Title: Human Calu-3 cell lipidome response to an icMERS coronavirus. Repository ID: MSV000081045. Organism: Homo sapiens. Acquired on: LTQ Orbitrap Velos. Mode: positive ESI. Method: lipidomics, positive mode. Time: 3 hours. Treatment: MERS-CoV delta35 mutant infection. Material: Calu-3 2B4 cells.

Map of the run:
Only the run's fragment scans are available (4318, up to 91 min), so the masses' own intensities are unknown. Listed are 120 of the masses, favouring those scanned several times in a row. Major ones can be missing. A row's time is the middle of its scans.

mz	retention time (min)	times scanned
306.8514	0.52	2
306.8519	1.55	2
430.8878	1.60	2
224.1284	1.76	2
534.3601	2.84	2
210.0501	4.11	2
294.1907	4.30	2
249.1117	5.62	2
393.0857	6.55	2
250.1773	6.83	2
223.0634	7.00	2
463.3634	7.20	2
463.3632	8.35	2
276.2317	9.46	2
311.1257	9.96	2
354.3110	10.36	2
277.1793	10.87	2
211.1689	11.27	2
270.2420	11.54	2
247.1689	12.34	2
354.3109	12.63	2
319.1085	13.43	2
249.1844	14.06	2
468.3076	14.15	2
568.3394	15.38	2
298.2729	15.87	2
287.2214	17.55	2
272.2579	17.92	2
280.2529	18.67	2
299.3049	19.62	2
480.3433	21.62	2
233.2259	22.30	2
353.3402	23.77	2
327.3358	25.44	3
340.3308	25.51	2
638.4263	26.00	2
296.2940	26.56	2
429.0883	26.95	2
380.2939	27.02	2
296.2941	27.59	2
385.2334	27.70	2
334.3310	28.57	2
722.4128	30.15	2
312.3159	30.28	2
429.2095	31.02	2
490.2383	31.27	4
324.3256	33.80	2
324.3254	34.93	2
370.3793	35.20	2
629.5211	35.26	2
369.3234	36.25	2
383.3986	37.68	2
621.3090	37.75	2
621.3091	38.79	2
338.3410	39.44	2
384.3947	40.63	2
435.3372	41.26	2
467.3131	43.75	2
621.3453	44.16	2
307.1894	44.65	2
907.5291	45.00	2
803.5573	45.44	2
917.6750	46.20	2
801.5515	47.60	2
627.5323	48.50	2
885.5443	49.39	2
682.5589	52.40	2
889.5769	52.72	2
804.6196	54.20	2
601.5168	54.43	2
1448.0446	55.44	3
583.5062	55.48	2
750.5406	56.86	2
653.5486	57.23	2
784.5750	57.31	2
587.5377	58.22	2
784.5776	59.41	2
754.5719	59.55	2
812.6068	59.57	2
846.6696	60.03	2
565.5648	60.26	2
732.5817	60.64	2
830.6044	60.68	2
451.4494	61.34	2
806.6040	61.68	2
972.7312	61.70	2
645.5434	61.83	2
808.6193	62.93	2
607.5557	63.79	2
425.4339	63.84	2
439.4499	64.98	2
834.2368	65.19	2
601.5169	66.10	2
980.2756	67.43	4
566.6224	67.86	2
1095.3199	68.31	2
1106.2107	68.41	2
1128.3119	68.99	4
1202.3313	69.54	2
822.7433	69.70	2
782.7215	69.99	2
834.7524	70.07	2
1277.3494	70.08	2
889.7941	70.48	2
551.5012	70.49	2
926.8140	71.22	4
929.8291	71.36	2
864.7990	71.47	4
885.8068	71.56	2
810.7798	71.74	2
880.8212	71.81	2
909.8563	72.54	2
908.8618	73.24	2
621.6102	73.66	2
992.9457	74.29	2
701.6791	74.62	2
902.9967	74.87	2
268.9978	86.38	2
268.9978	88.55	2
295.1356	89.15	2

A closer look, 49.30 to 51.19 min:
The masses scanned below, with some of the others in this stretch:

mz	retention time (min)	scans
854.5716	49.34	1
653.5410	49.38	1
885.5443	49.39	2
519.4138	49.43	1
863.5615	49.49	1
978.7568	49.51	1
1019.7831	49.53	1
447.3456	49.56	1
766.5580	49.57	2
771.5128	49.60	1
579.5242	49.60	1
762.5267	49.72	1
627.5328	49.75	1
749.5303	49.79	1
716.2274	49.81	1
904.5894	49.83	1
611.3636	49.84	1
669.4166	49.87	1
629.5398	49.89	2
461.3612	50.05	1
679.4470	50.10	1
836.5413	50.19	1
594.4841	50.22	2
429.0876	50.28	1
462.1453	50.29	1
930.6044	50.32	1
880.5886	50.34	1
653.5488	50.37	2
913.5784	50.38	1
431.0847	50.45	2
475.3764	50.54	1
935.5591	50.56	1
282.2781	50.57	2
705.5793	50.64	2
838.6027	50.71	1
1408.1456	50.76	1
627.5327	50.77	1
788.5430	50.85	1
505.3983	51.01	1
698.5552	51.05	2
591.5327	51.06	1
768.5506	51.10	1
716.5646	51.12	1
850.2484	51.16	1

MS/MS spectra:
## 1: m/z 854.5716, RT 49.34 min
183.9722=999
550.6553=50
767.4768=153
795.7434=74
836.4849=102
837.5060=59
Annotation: Tentative composition C43H85NO13P+. This scan alone may not settle the call.

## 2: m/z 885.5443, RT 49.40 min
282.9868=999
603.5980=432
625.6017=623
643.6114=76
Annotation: Tentative composition C45H83NaO13P+. This scan alone may not settle the call.

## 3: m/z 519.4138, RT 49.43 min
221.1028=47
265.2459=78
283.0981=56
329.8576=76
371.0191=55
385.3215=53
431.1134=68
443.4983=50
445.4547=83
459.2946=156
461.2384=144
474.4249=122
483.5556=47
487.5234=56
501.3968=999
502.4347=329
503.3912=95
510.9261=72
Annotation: Tentative composition C31H55N2O4+. This scan alone may not settle the call.

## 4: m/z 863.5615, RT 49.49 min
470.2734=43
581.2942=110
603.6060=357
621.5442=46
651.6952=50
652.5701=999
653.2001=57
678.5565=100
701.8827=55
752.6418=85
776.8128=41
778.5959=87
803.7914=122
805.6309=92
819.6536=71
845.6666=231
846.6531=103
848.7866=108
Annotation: Tentative composition C45H84O13P+. This scan alone may not settle the call.
Assigned peaks:
- 603.6060 = C41H79O2+
- 621.5442 = C39H73O5+

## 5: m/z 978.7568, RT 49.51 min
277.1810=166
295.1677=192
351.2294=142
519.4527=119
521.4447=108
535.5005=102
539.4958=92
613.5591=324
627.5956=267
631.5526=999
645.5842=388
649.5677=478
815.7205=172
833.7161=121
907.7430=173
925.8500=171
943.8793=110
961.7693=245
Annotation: Tentative composition C57H104NO11+. This scan alone may not settle the call.

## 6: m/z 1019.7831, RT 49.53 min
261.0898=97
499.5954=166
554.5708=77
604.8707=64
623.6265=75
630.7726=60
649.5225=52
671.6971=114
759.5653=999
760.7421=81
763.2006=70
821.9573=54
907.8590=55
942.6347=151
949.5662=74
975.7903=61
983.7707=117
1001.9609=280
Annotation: Tentative composition C59H107N2O11+. This ion alone may not settle the call.
Assigned peaks:
- 261.0898 = C18H13O2+
- 649.5225 = C36H73O9+
- 759.5653 = C45H77NO8+•

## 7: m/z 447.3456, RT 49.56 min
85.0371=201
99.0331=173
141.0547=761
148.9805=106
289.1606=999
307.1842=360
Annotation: C28H47O4+; most likely C28H46O4 as [M+H]+. No structure assigned. Much of the strong signal is not assigned to this ion.

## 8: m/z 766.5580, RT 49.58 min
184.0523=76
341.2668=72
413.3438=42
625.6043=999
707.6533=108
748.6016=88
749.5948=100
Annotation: Tentative composition C40H81NO10P+.

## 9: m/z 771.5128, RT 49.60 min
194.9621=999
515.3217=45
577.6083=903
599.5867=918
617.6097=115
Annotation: Tentative composition C42H76O10P+. This scan alone may not settle the call. Much of the strong signal is not assigned to this ion.

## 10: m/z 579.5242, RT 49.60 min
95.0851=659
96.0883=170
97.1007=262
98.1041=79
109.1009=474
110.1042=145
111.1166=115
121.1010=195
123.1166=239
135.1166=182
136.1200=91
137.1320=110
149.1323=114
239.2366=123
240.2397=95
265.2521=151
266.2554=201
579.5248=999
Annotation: Tentative formulas, best first: C39H67N2O+ 0.09. Fragments with one fitting formula: 149.1323 C11H17+, 137.1320 C10H17+, 135.1166 C10H15+, 123.1166 C9H15+, 121.1010 C9H13+, 111.1166 C8H15+, 109.1009 C8H13+, 97.1007 C7H13+, 95.0851 C7H11+.

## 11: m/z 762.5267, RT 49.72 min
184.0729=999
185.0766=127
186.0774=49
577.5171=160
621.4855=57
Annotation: C40H77NO10P+; most likely C40H76NO10P as [M+H]+. No structure assigned. Likely class: Glycerophospholipids.
Assigned peaks:
- 184.0729 = C5H15NO4P+
- 577.5171 = C37H69O4+
- 621.4855 = C34H70O7P+

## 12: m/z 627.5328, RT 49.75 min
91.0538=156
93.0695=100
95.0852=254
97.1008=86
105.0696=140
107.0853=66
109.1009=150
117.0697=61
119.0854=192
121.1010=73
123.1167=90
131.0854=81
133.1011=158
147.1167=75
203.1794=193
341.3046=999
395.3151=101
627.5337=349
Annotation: Tentative composition C41H71O4+.
Assigned peaks:
- 91.0538 = C7H7+
- 93.0695 = C7H9+
- 95.0852 = C7H11+
- 97.1008 = C7H13+
- 105.0696 = C8H9+
- 107.0853 = C8H11+
- 109.1009 = C8H13+
- 117.0697 = C9H9+
- 119.0854 = C9H11+
- 121.1010 = C9H13+
- 123.1167 = C9H15+
- 131.0854 = C10H11+
- 133.1011 = C10H13+
- 147.1167 = C11H15+
- 203.1794 = C15H23+
- 341.3046 = C21H41O3+
- 395.3151 = C24H43O4+
- 627.5337 = C41H71O4+ (precursor)

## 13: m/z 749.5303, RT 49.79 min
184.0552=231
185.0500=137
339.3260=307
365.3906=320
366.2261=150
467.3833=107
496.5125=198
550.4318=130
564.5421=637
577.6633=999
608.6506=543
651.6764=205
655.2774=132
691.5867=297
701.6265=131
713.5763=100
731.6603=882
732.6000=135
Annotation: Tentative composition C40H78O10P+. This scan alone may not settle the call. Much of the strong signal is not assigned to this ion.

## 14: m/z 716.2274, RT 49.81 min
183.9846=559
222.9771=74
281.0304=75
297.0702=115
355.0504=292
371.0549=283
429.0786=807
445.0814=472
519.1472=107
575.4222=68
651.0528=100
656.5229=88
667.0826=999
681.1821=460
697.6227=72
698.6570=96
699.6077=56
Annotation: Likely siloxane background ion. This scan alone may not settle the call.

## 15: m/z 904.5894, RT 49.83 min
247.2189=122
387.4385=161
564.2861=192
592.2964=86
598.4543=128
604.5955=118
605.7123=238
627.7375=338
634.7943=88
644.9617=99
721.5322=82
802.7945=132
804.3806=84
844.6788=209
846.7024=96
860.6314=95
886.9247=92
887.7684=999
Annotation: Tentative composition C47H87NO13P+. Much of the strong signal is not assigned to this ion.

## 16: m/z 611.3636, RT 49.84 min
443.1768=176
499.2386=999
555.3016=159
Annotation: Tentative composition C40H52O3P+.
Assigned peaks:
- 443.1768 = C28H28O3P+
- 499.2386 = C32H36O3P+
- 555.3016 = C36H44O3P+
Possible structures for C40H51O3P [M+H]+ (probability):
- 0.10 CC(C)(C)c1ccc(OP(Oc2ccc(-c3ccccc3)cc2)Oc2ccc(C(C)(C)C)cc2C(C)(C)C)c(C(C)(C)C)c1 (in silico)
- 0.90 none of these

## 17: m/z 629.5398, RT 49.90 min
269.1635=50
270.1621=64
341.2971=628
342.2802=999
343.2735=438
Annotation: Tentative composition C41H71O4+. What was isolated is the M+2 isotope of that ion.

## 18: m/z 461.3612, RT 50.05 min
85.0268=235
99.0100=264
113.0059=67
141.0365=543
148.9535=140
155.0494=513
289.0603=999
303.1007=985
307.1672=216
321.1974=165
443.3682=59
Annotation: Ion formula C29H49O4+; adduct and structure open. This scan alone may not settle the call. Much of the strong signal is not assigned to this ion.

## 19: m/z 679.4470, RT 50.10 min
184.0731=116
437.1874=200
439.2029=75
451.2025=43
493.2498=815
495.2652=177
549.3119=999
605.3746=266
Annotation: Tentative formulas, best first: C42H64O5P+ 0.49; C32H63N4O11+ 0.12.

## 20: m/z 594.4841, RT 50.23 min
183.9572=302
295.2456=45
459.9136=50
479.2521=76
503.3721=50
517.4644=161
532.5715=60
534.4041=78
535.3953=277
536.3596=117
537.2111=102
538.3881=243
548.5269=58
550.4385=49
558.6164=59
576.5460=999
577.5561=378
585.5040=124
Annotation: Ion formula C32H69NO6P+; adduct and structure open. This scan alone may not settle the call.

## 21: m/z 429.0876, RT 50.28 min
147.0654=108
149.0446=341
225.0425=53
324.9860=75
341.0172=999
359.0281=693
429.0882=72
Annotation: Likely siloxane background ion.

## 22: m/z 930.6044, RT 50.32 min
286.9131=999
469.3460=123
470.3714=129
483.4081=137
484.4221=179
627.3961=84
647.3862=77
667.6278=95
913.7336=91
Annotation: Tentative composition C49H89NO13P+. This scan alone may not settle the call. Much of the strong signal is not assigned to this ion.

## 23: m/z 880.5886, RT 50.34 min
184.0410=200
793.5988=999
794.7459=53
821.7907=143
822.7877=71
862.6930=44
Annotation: Tentative composition C45H87NO13P+.

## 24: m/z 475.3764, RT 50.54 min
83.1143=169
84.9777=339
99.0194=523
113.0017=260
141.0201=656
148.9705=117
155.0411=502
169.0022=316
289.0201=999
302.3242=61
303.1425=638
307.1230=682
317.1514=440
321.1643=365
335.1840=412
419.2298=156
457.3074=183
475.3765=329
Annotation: Ion formula C30H51O4+; adduct and structure open. This scan alone may not settle the call. Much of the strong signal is not assigned to this ion.

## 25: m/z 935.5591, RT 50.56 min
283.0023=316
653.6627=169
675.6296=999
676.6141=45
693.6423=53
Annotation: Probably PI 40:5, C49H85O13P, as [M+Na]+. This scan alone may not settle the call.
Assigned peaks:
- 675.6296 = C44H83O4+

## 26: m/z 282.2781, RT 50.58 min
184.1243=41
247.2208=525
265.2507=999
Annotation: Ion formula C18H36NO+; adduct and structure open.

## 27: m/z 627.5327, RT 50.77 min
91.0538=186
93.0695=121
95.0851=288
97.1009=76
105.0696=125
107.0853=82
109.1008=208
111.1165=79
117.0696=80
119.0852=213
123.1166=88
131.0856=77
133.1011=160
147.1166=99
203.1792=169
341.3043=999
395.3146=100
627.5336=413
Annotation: Tentative composition C41H71O4+.
Assigned peaks:
- 91.0538 = C7H7+
- 93.0695 = C7H9+
- 95.0851 = C7H11+
- 97.1009 = C7H13+
- 105.0696 = C8H9+
- 107.0853 = C8H11+
- 109.1008 = C8H13+
- 111.1165 = C8H15+
- 117.0696 = C9H9+
- 119.0852 = C9H11+
- 123.1166 = C9H15+
- 131.0856 = C10H11+
- 133.1011 = C10H13+
- 147.1166 = C11H15+
- 203.1792 = C15H23+
- 341.3043 = C21H41O3+
- 395.3146 = C24H43O4+
- 627.5336 = C41H71O4+ (precursor)

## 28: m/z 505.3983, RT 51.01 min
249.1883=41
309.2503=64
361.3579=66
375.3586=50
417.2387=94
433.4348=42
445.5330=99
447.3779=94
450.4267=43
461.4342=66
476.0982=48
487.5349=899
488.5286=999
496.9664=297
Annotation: Likely siloxane background ion. This scan alone may not settle the call.

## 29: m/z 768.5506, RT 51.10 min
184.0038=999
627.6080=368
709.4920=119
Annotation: Tentative composition C43H79NO8P+. This scan alone may not settle the call.

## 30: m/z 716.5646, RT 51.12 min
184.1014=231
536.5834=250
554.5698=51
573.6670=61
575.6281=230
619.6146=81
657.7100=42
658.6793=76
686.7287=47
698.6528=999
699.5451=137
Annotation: Tentative composition C40H78NO9+. This scan alone may not settle the call. Much of the strong signal is not assigned to this ion.

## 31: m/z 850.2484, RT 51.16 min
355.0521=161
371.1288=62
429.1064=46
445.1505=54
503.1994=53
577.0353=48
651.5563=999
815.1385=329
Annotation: Likely siloxane background ion. This scan alone may not settle the call.

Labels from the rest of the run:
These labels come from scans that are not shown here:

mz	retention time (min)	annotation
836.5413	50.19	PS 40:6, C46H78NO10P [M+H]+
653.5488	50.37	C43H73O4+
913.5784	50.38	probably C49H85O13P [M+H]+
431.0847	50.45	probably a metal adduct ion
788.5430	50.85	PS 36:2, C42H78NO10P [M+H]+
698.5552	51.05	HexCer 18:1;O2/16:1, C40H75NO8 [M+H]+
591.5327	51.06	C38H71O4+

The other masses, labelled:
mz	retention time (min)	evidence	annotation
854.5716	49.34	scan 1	tentatively C43H85NO13P+
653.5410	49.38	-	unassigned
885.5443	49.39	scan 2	tentatively C45H83NaO13P+
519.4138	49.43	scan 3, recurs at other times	tentatively C31H55N2O4+ (perhaps background, or a peak's tail)
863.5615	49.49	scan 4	tentatively C45H84O13P+
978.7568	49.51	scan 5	tentatively C57H104NO11+
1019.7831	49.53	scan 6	tentatively C59H107N2O11+
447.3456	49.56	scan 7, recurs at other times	probably C28H46O4 [M+H]+ (the spectrum may be mixed) (perhaps background, or a peak's tail)
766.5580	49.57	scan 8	tentatively C40H81NO10P+
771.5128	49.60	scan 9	tentatively C42H76O10P+ (the spectrum may be mixed)
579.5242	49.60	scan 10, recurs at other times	unassigned (perhaps background, or a peak's tail)
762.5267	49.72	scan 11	probably C40H76NO10P [M+H]+
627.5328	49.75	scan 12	tentatively C41H71O4+
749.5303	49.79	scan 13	tentatively C40H78O10P+ (the spectrum may be mixed)
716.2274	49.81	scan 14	probably a siloxane background ion
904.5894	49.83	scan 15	tentatively C47H87NO13P+ (the spectrum may be mixed)
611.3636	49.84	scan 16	tentatively C40H52O3P+
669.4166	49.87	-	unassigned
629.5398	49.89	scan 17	perhaps an isotope peak of C41H71O4+
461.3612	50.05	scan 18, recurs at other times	probably C29H49O4+ (the spectrum may be mixed) (perhaps background, or a peak's tail)
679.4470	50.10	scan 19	unassigned
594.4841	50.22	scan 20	probably C32H69NO6P+
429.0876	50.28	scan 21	probably a siloxane background ion
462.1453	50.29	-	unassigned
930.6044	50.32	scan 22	tentatively C49H89NO13P+ (the spectrum may be mixed)
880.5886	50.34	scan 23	tentatively C45H87NO13P+
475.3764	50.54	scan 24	probably C30H51O4+ (the spectrum may be mixed)
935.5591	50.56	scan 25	likely PI 40:5, C49H85O13P [M+Na]+
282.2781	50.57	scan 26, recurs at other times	probably C18H36NO+ (perhaps background, or a peak's tail)
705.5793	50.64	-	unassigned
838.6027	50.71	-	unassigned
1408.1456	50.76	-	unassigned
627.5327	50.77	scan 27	tentatively C41H71O4+
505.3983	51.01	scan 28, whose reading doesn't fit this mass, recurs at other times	unassigned (perhaps background, or a peak's tail)
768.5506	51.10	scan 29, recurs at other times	tentatively C43H79NO8P+ (perhaps background, or a peak's tail)
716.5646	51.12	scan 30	tentatively C40H78NO9+ (the spectrum may be mixed)
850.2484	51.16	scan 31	probably a siloxane background ion